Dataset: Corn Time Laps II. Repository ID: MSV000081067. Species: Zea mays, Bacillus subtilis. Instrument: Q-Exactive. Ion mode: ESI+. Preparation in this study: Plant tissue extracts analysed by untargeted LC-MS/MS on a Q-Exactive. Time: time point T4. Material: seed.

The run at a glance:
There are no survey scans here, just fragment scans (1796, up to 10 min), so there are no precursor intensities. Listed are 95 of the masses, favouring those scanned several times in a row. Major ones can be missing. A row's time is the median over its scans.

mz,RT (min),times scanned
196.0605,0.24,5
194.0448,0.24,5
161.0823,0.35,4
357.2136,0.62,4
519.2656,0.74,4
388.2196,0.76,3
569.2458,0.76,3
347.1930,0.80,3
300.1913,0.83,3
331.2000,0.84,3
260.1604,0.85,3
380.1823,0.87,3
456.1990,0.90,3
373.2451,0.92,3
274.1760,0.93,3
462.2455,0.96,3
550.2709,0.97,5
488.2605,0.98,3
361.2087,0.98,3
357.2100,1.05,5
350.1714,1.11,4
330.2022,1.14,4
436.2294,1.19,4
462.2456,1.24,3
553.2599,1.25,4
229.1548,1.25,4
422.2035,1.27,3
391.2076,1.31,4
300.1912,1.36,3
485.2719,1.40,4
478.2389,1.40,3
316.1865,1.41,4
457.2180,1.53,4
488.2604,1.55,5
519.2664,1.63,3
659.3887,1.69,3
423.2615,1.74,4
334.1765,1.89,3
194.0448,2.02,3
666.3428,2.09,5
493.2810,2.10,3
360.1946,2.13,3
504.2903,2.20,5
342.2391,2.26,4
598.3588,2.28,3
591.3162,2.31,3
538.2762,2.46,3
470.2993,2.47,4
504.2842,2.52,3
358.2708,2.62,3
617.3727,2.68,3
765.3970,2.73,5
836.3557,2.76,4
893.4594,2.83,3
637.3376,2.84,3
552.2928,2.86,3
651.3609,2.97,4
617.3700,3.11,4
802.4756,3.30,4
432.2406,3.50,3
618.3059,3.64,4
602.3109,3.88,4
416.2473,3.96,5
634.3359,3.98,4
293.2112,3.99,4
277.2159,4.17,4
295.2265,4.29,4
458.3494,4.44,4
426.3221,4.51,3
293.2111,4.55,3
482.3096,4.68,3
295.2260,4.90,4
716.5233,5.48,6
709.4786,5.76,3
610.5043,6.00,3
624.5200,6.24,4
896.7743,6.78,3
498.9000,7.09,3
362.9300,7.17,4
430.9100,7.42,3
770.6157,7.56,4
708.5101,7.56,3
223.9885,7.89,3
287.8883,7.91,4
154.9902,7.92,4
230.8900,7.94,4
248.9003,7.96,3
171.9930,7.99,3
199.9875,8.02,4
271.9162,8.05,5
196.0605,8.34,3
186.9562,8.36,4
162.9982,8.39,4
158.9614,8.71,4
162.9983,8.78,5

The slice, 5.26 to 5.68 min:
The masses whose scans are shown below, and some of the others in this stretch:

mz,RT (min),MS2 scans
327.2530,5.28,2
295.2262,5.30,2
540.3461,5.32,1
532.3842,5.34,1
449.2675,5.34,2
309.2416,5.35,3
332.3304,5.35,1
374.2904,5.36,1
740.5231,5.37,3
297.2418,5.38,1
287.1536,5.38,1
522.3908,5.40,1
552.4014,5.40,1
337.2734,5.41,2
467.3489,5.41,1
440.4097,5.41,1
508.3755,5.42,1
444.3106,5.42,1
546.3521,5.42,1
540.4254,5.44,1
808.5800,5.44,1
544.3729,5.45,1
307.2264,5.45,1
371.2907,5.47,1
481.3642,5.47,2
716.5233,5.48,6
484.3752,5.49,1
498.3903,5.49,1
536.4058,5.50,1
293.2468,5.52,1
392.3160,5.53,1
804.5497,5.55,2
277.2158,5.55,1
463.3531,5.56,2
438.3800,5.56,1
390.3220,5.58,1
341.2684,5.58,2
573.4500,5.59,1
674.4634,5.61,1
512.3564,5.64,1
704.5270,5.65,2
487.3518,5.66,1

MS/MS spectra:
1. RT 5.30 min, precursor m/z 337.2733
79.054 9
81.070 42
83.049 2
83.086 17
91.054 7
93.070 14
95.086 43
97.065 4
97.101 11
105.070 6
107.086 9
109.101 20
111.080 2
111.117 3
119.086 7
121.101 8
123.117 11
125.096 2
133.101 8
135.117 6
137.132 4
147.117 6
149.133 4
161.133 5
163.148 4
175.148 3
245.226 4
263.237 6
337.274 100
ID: A weak lead: MG 18:2, C21H38O4, [M+H-H2O]+. Estimated probability 0.58.
Peaks:
- 337.274 precursor
- 263.237 C18H31O+ loss of C3H6O2
- 245.226 C18H29+ loss of C3H8O3
- 175.148 C13H19+ loss of C8H18O3
- 163.148 C12H19+ loss of C9H18O3
- 161.133 C12H17+ loss of C9H20O3
- 149.133 C11H17+ loss of C10H20O3
- 147.117 C11H15+ loss of C10H22O3
- 137.132 C10H17+
- 135.117 C10H15+
- 133.101 C10H13+
- 125.096 C8H13O+
- 123.117 C9H15+
- 121.101 C9H13+
- 119.086 C9H11+
- 111.117 C8H15+
- 111.080 C7H11O+
- 109.101 C8H13+
- 107.086 C8H11+
- 105.070 C8H9+
- 97.101 C7H13+
- 97.065 C6H9O+
- 95.086 C7H11+
- 93.070 C7H9+
- 91.054 C7H7+
- 83.086 C6H11+
- 83.049 C5H7O+
- 81.070 C6H9+
- 79.054 C6H7+

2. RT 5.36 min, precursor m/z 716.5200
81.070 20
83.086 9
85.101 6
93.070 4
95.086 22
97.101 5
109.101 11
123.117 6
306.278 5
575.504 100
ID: phosphatidylethanolamine; PE 34:2; C39H74NO8P; [M+H]+. Only the total of carbons and double bonds is known.
Peaks:
- 575.504 C37H67O4+ loss of C2H8NO4P
- 306.278 C20H36NO+
- 123.117 C9H15+
- 109.101 C8H13+
- 97.101 C7H13+
- 95.086 C7H11+
- 93.070 C7H9+
- 85.101 C6H13+
- 83.086 C6H11+
- 81.070 C6H9+

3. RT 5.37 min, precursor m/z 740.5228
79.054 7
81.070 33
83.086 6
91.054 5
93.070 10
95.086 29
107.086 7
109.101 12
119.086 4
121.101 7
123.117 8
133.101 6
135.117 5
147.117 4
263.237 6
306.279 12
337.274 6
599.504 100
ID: phosphatidylethanolamine; PE 36:4; C41H74NO8P; [M+H]+.
Peaks:
- 599.504 C39H67O4+ loss of C2H8NO4P
- 337.274 C21H37O3+
- 306.279 C20H36NO+
- 263.237 C18H31O+
- 147.117 C11H15+
- 135.117 C10H15+
- 133.101 C10H13+
- 123.117 C9H15+
- 121.101 C9H13+
- 119.086 C9H11+
- 109.101 C8H13+
- 107.086 C8H11+
- 95.086 C7H11+
- 93.070 C7H9+
- 91.054 C7H7+
- 83.086 C6H11+
- 81.070 C6H9+
- 79.054 C6H7+

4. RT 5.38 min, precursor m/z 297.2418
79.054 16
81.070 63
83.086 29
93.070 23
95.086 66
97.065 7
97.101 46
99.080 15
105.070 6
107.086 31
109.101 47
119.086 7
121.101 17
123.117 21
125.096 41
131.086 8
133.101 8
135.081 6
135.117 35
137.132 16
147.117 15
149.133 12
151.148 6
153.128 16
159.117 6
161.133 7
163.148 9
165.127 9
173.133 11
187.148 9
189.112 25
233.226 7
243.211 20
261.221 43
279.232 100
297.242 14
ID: The ion is C18H33O3+. Estimated probability 1.00.
Peaks:
- 297.242 precursor
- 279.232 C18H31O2+ loss of H2O
- 261.221 C18H29O+ loss of 2 H2O
- 243.211 C18H27+ loss of 3 H2O
- 233.226 C17H29+ loss of CH2O2 + H2O
- 165.127 C11H17O+ loss of C7H16O2
- 163.148 C12H19+ loss of C6H14O3
- 161.133 C12H17+
- 159.117 C12H15+
- 153.128 C10H17O+ loss of C8H16O2
- 151.148 C11H19+ loss of C7H14O3
- 149.133 C11H17+ loss of C7H16O3
- 147.117 C11H15+
- 137.132 C10H17+ loss of C8H16O3
- 135.117 C10H15+ loss of C8H18O3
- 135.081 C9H11O+
- 133.101 C10H13+
- 131.086 C10H11+
- 125.096 C8H13O+ loss of C10H20O2
- 123.117 C9H15+ loss of C9H18O3
- 121.101 C9H13+ loss of C9H20O3
- 119.086 C9H11+
- 109.101 C8H13+ loss of C10H20O3
- 107.086 C8H11+ loss of C10H22O3
- 105.070 C8H9+
- 99.080 C6H11O+ loss of C12H22O2
- 97.101 C7H13+
- 97.065 C6H9O+
- 95.086 C7H11+
- 93.070 C7H9+
- 83.086 C6H11+
- 81.070 C6H9+
- 79.054 C6H7+

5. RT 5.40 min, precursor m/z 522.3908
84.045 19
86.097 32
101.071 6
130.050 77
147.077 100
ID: C29H52N3O5+; most likely C29H51N3O5 as [M+H]+. No structure assigned. Estimated probability 0.99.
Peaks:
- 147.077 C5H11N2O3+
- 130.050 C5H8NO3+
- 101.071 C4H9N2O+
- 86.097 C5H12N+
- 84.045 C4H6NO+

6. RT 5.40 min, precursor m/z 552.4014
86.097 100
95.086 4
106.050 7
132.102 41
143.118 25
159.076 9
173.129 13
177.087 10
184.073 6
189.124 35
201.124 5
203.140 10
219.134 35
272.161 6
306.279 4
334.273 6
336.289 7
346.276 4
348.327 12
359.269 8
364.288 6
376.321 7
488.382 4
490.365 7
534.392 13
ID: C30H54N3O6+; most likely C30H53N3O6 as [M+H]+. No structure assigned. Estimated probability 0.96.
Peaks:
- 534.392 C30H52N3O5+ loss of H2O
- 490.365 C28H48N3O4+ loss of C2H6O2
- 376.321 C24H42NO2+ loss of C6H12N2O4
- 359.269 C22H35N2O2+ loss of C8H19NO4
- 348.327 C23H42NO+
- 346.276 C22H36NO2+
- 336.289 C21H38NO2+
- 334.273 C21H36NO2+
- 306.279 C20H36NO+
- 272.161 C12H22N3O4+
- 219.134 C9H19N2O4+
- 203.140 C9H19N2O3+
- 201.124 C9H17N2O3+
- 189.124 C8H17N2O3+
- 177.087 C6H13N2O4+
- 173.129 C8H17N2O2+
- 159.076 C6H11N2O3+
- 143.118 C7H15N2O+
- 132.102 C6H14NO2+
- 106.050 C3H8NO3+
- 95.086 C7H11+
- 86.097 C5H12N+

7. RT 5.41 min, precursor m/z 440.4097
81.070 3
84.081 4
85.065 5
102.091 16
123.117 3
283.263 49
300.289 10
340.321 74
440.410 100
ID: C27H54NO3+; most likely C27H53NO3 as [M+H]+. No structure assigned. Estimated probability 0.97. Class: Fatty Acyls.
Peaks:
- 440.410 precursor
- 340.321 C21H42NO2+ loss of C6H12O
- 300.289 C18H38NO2+ loss of C9H16O
- 283.263 C18H35O2+ loss of C9H19NO
- 123.117 C9H15+
- 102.091 C5H12NO+
- 85.065 C5H9O+
- 84.081 C5H10N+
- 81.070 C6H9+
Chance of each structure for C27H53NO3 [M+H]+:
- CCCCCCCCCCCCCCCC(=O)OCCN1C(C)(C)CC(O)CC1(C)C (in silico): 0.20
- other: 0.80

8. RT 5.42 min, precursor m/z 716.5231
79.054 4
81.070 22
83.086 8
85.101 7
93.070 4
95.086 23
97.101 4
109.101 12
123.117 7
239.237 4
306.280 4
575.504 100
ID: Level 3: PE 34:2 | C39H74NO8P | [M+H]+.
Peaks:
- 575.504 C37H67O4+ loss of C2H8NO4P
- 306.280 C20H36NO+
- 239.237 C16H31O+
- 123.117 C9H15+
- 109.101 C8H13+
- 97.101 C7H13+
- 95.086 C7H11+
- 93.070 C7H9+
- 85.101 C6H13+
- 83.086 C6H11+
- 81.070 C6H9+
- 79.054 C6H7+

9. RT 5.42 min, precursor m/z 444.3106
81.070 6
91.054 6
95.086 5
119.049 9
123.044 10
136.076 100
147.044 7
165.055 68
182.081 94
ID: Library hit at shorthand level: FA 18:2 amide of tyrosine | C27H41NO4 | [M+H]+. Class: N-acyl amide.
Peaks:
- 182.081 C9H12NO3+
- 165.055 C9H9O3+
- 147.044 C9H7O2+
- 136.076 C8H10NO+
- 123.044 C7H7O2+
- 119.049 C8H7O+
- 95.086 C7H11+
- 91.054 C7H7+
- 81.070 C6H9+

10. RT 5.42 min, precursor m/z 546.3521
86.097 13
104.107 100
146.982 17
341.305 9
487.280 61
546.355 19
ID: [M+Na]+ of LPC 18:0, C26H54NO7P; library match, given at the level the spectrum supports.
Peaks:
- 546.355 precursor
- 487.280 C23H45NaO7P+ loss of C3H9N
- 341.305 C21H41O3+
- 146.982 C2H5NaO4P+
- 104.107 C5H14NO+
- 86.097 C5H12N+

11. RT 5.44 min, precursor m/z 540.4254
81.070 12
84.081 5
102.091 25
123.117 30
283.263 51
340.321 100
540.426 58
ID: The ion is C31H58NO6+. Estimated probability 0.99. Class: Fatty Acyls.
Peaks:
- 540.426 precursor
- 340.321 C21H42NO2+
- 283.263 C18H35O2+
- 123.117 C9H15+
- 102.091 C5H12NO+
- 84.081 C5H10N+
- 81.070 C6H9+

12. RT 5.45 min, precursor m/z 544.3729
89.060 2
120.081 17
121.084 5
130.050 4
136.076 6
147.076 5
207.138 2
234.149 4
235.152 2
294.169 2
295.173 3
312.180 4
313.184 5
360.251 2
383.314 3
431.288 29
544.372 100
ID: Comes out with scan 5, and the two masses fit one molecule, C29H51N3O5, as [M+H]+ there and [M+Na]+ here. That would make the ion C29H51N3NaO5+.
Peaks:
- 544.372 precursor
- 312.180 C16H26NO5+
- 234.149 C14H20NO2+
- 207.138 C13H19O2+
- 147.076 C5H11N2O3+
- 136.076 C8H10NO+
- 130.050 C5H8NO3+
- 120.081 C8H10N+

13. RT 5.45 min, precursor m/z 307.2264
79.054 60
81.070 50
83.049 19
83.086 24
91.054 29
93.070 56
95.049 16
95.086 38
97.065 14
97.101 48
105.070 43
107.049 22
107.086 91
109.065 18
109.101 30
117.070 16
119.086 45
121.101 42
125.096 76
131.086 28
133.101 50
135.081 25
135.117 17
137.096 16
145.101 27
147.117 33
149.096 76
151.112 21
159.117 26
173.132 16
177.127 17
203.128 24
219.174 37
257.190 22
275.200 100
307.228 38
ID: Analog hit: FA 18:2;O3 | [M+H-2H2O]+ | delta +14.0157 | +CH2. 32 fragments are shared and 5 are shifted. That gives C19H31O3+. Reads as one more CH2 (methylated form or homolog). The link is tentative.
Peaks:
- 307.228 precursor
- 275.200 C18H27O2+ loss of CH4O
- 257.190 C18H25O+
- 177.127 C12H17O+ loss of C7H14O2
- 173.132 C13H17+ loss of C6H14O3
- 159.117 C12H15+ loss of C7H16O3
- 151.112 C10H15O+ loss of C9H16O2
- 149.096 C10H13O+ loss of C9H18O2
- 147.117 C11H15+ loss of C8H16O3
- 145.101 C11H13+ loss of C8H18O3
- 137.096 C9H13O+ loss of C10H18O2
- 135.117 C10H15+ loss of C9H16O3
- 135.081 C9H11O+ loss of C10H20O2
- 133.101 C10H13+ loss of C9H18O3
- 131.086 C10H11+ loss of C9H20O3
- 125.096 C8H13O+ loss of C11H18O2
- 121.101 C9H13+ loss of C10H18O3
- 119.086 C9H11+ loss of C10H20O3
- 117.070 C9H9+ loss of C10H22O3
- 109.101 C8H13+ loss of C11H18O3
- 109.065 C7H9O+ loss of C12H22O2
- 107.086 C8H11+
- 107.049 C7H7O+
- 105.070 C8H9+
- 97.101 C7H13+
- 97.065 C6H9O+
- 95.086 C7H11+
- 95.049 C6H7O+
- 93.070 C7H9+
- 91.054 C7H7+
- 83.086 C6H11+
- 81.070 C6H9+
- 79.054 C6H7+

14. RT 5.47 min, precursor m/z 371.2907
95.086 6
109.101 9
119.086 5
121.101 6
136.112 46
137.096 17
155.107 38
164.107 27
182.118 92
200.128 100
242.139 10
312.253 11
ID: The ion is C20H39N2O4+. Estimated probability 1.00. Class: Fatty Acyls.
Peaks:
- 312.253 C18H34NO3+ loss of C2H5NO
- 242.139 C12H20NO4+ loss of C8H19N
- 200.128 C10H18NO3+ loss of C10H21NO
- 182.118 C10H16NO2+ loss of C10H23NO2
- 164.107 C10H14NO+
- 155.107 C9H15O2+
- 137.096 C9H13O+
- 136.112 C9H14N+
- 121.101 C9H13+
- 119.086 C9H11+
- 109.101 C8H13+
- 95.086 C7H11+

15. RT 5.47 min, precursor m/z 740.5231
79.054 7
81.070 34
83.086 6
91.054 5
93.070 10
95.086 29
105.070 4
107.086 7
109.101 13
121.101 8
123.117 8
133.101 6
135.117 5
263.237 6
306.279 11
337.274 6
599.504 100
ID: Lipid: PE 36:4 (C41H74NO8P, [M+H]+).
Peaks:
- 599.504 C39H67O4+ loss of C2H8NO4P
- 337.274 C21H37O3+
- 306.279 C20H36NO+
- 263.237 C18H31O+
- 135.117 C10H15+
- 133.101 C10H13+
- 123.117 C9H15+
- 121.101 C9H13+
- 109.101 C8H13+
- 107.086 C8H11+
- 105.070 C8H9+
- 95.086 C7H11+
- 93.070 C7H9+
- 91.054 C7H7+
- 83.086 C6H11+
- 81.070 C6H9+
- 79.054 C6H7+

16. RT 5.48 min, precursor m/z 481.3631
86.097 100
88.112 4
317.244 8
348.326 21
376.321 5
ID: Formula C27H48N2O5 ([M+H]+), rings plus double bonds: 5. No structure assigned.
Peaks:
- 376.321 C24H42NO2+ loss of C3H7NO3
- 348.326 C23H42NO+ loss of C4H7NO4
- 317.244 C16H33N2O4+ loss of C11H16O
- 88.112 C5H14N+
- 86.097 C5H12N+

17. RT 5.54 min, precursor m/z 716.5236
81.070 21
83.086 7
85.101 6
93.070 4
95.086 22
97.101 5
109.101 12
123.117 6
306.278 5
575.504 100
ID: [M+H]+ of PE 34:2, C39H74NO8P (rule-based lipid annotation).
Peaks:
- 575.504 C37H67O4+ loss of C2H8NO4P
- 306.278 C20H36NO+
- 123.117 C9H15+
- 109.101 C8H13+
- 97.101 C7H13+
- 95.086 C7H11+
- 93.070 C7H9+
- 85.101 C6H13+
- 83.086 C6H11+
- 81.070 C6H9+

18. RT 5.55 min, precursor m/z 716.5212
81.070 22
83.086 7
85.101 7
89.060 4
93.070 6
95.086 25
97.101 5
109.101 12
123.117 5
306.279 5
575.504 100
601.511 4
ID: Fragments are those of a phosphatidylethanolamine. Mass fits PE 34:2, C39H74NO8P, as [M+H]+.
Peaks:
- 575.504 C37H67O4+ loss of C2H8NO4P
- 306.279 C20H36NO+
- 123.117 C9H15+
- 109.101 C8H13+
- 97.101 C7H13+
- 95.086 C7H11+
- 93.070 C7H9+
- 85.101 C6H13+
- 83.086 C6H11+
- 81.070 C6H9+

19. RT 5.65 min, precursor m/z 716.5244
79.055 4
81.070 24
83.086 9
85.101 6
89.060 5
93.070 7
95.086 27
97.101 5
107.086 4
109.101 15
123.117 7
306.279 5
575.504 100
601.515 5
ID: Fragments are those of a phosphatidylethanolamine. Mass fits PE 34:2, C39H74NO8P, as [M+H]+.
Peaks:
- 575.504 C37H67O4+ loss of C2H8NO4P
- 306.279 C20H36NO+
- 123.117 C9H15+
- 109.101 C8H13+
- 107.086 C8H11+
- 97.101 C7H13+
- 95.086 C7H11+
- 93.070 C7H9+
- 85.101 C6H13+
- 83.086 C6H11+
- 81.070 C6H9+
- 79.055 C6H7+

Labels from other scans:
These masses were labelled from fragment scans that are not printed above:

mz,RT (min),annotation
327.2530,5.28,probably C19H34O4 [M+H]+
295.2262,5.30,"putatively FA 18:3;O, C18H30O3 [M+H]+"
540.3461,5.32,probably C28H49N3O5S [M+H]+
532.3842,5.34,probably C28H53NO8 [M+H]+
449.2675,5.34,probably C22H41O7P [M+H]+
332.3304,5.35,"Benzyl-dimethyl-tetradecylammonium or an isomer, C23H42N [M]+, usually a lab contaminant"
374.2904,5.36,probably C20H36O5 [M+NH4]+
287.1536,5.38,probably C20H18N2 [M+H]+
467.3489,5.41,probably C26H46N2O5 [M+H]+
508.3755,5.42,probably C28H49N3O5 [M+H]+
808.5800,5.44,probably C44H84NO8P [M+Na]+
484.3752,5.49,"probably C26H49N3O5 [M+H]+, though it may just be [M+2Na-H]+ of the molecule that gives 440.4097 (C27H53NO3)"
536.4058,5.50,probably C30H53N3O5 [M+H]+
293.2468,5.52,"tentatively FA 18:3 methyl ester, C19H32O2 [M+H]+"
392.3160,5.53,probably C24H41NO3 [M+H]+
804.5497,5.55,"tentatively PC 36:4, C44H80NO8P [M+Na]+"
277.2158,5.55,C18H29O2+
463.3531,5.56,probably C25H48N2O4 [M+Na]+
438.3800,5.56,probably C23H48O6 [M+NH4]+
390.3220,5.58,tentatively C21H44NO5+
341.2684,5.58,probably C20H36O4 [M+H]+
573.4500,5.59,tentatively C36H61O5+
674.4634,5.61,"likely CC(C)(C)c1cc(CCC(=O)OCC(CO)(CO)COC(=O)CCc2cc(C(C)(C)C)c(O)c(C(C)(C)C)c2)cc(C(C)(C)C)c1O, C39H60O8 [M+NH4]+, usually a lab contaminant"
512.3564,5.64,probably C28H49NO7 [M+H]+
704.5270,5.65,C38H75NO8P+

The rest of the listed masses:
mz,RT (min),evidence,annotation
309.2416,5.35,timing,probably [M+H-H2O]+ of the molecule that gives 327.2530 (C19H34O4)
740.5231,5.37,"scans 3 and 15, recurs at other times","PE 36:4, C41H74NO8P [M+H]+ (perhaps background, or a peak's tail)"
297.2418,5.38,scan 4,C18H33O3+
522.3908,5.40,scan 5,probably C29H51N3O5 [M+H]+
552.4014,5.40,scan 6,probably C30H53N3O6 [M+H]+
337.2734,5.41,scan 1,"tentatively MG 18:2, C21H38O4 [M+H-H2O]+"
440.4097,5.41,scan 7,probably C27H53NO3 [M+H]+
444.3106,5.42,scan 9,"putatively FA 18:2 amide of tyrosine, C27H41NO4 [M+H]+"
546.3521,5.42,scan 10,"putatively LPC 18:0, C26H54NO7P [M+Na]+"
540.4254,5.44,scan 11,C31H58NO6+
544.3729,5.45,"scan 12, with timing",probably [M+Na]+ of the molecule that gives 522.3908 (C29H51N3O5)
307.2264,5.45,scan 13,C19H31O3+
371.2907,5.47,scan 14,C20H39N2O4+
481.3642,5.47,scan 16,probably C27H48N2O5 [M+H]+
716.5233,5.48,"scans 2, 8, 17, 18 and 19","PE 34:2, C39H74NO8P [M+H]+"
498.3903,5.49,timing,probably [M+NH4]+ of the molecule that gives 481.3642 (C27H48N2O5)
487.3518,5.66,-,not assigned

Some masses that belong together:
- At 5.28 min, 2 masses probably come from one molecule, C19H34O4: 327.2530 [M+H]+ and 309.2416 [M+H-H2O]+.
- At 5.40 min, 2 masses probably come from one molecule, C29H51N3O5: 522.3908 [M+H]+ and 544.3729 [M+Na]+.
- At 5.47 min, 2 masses probably come from one molecule, C27H48N2O5: 481.3642 [M+H]+ and 498.3903 [M+NH4]+.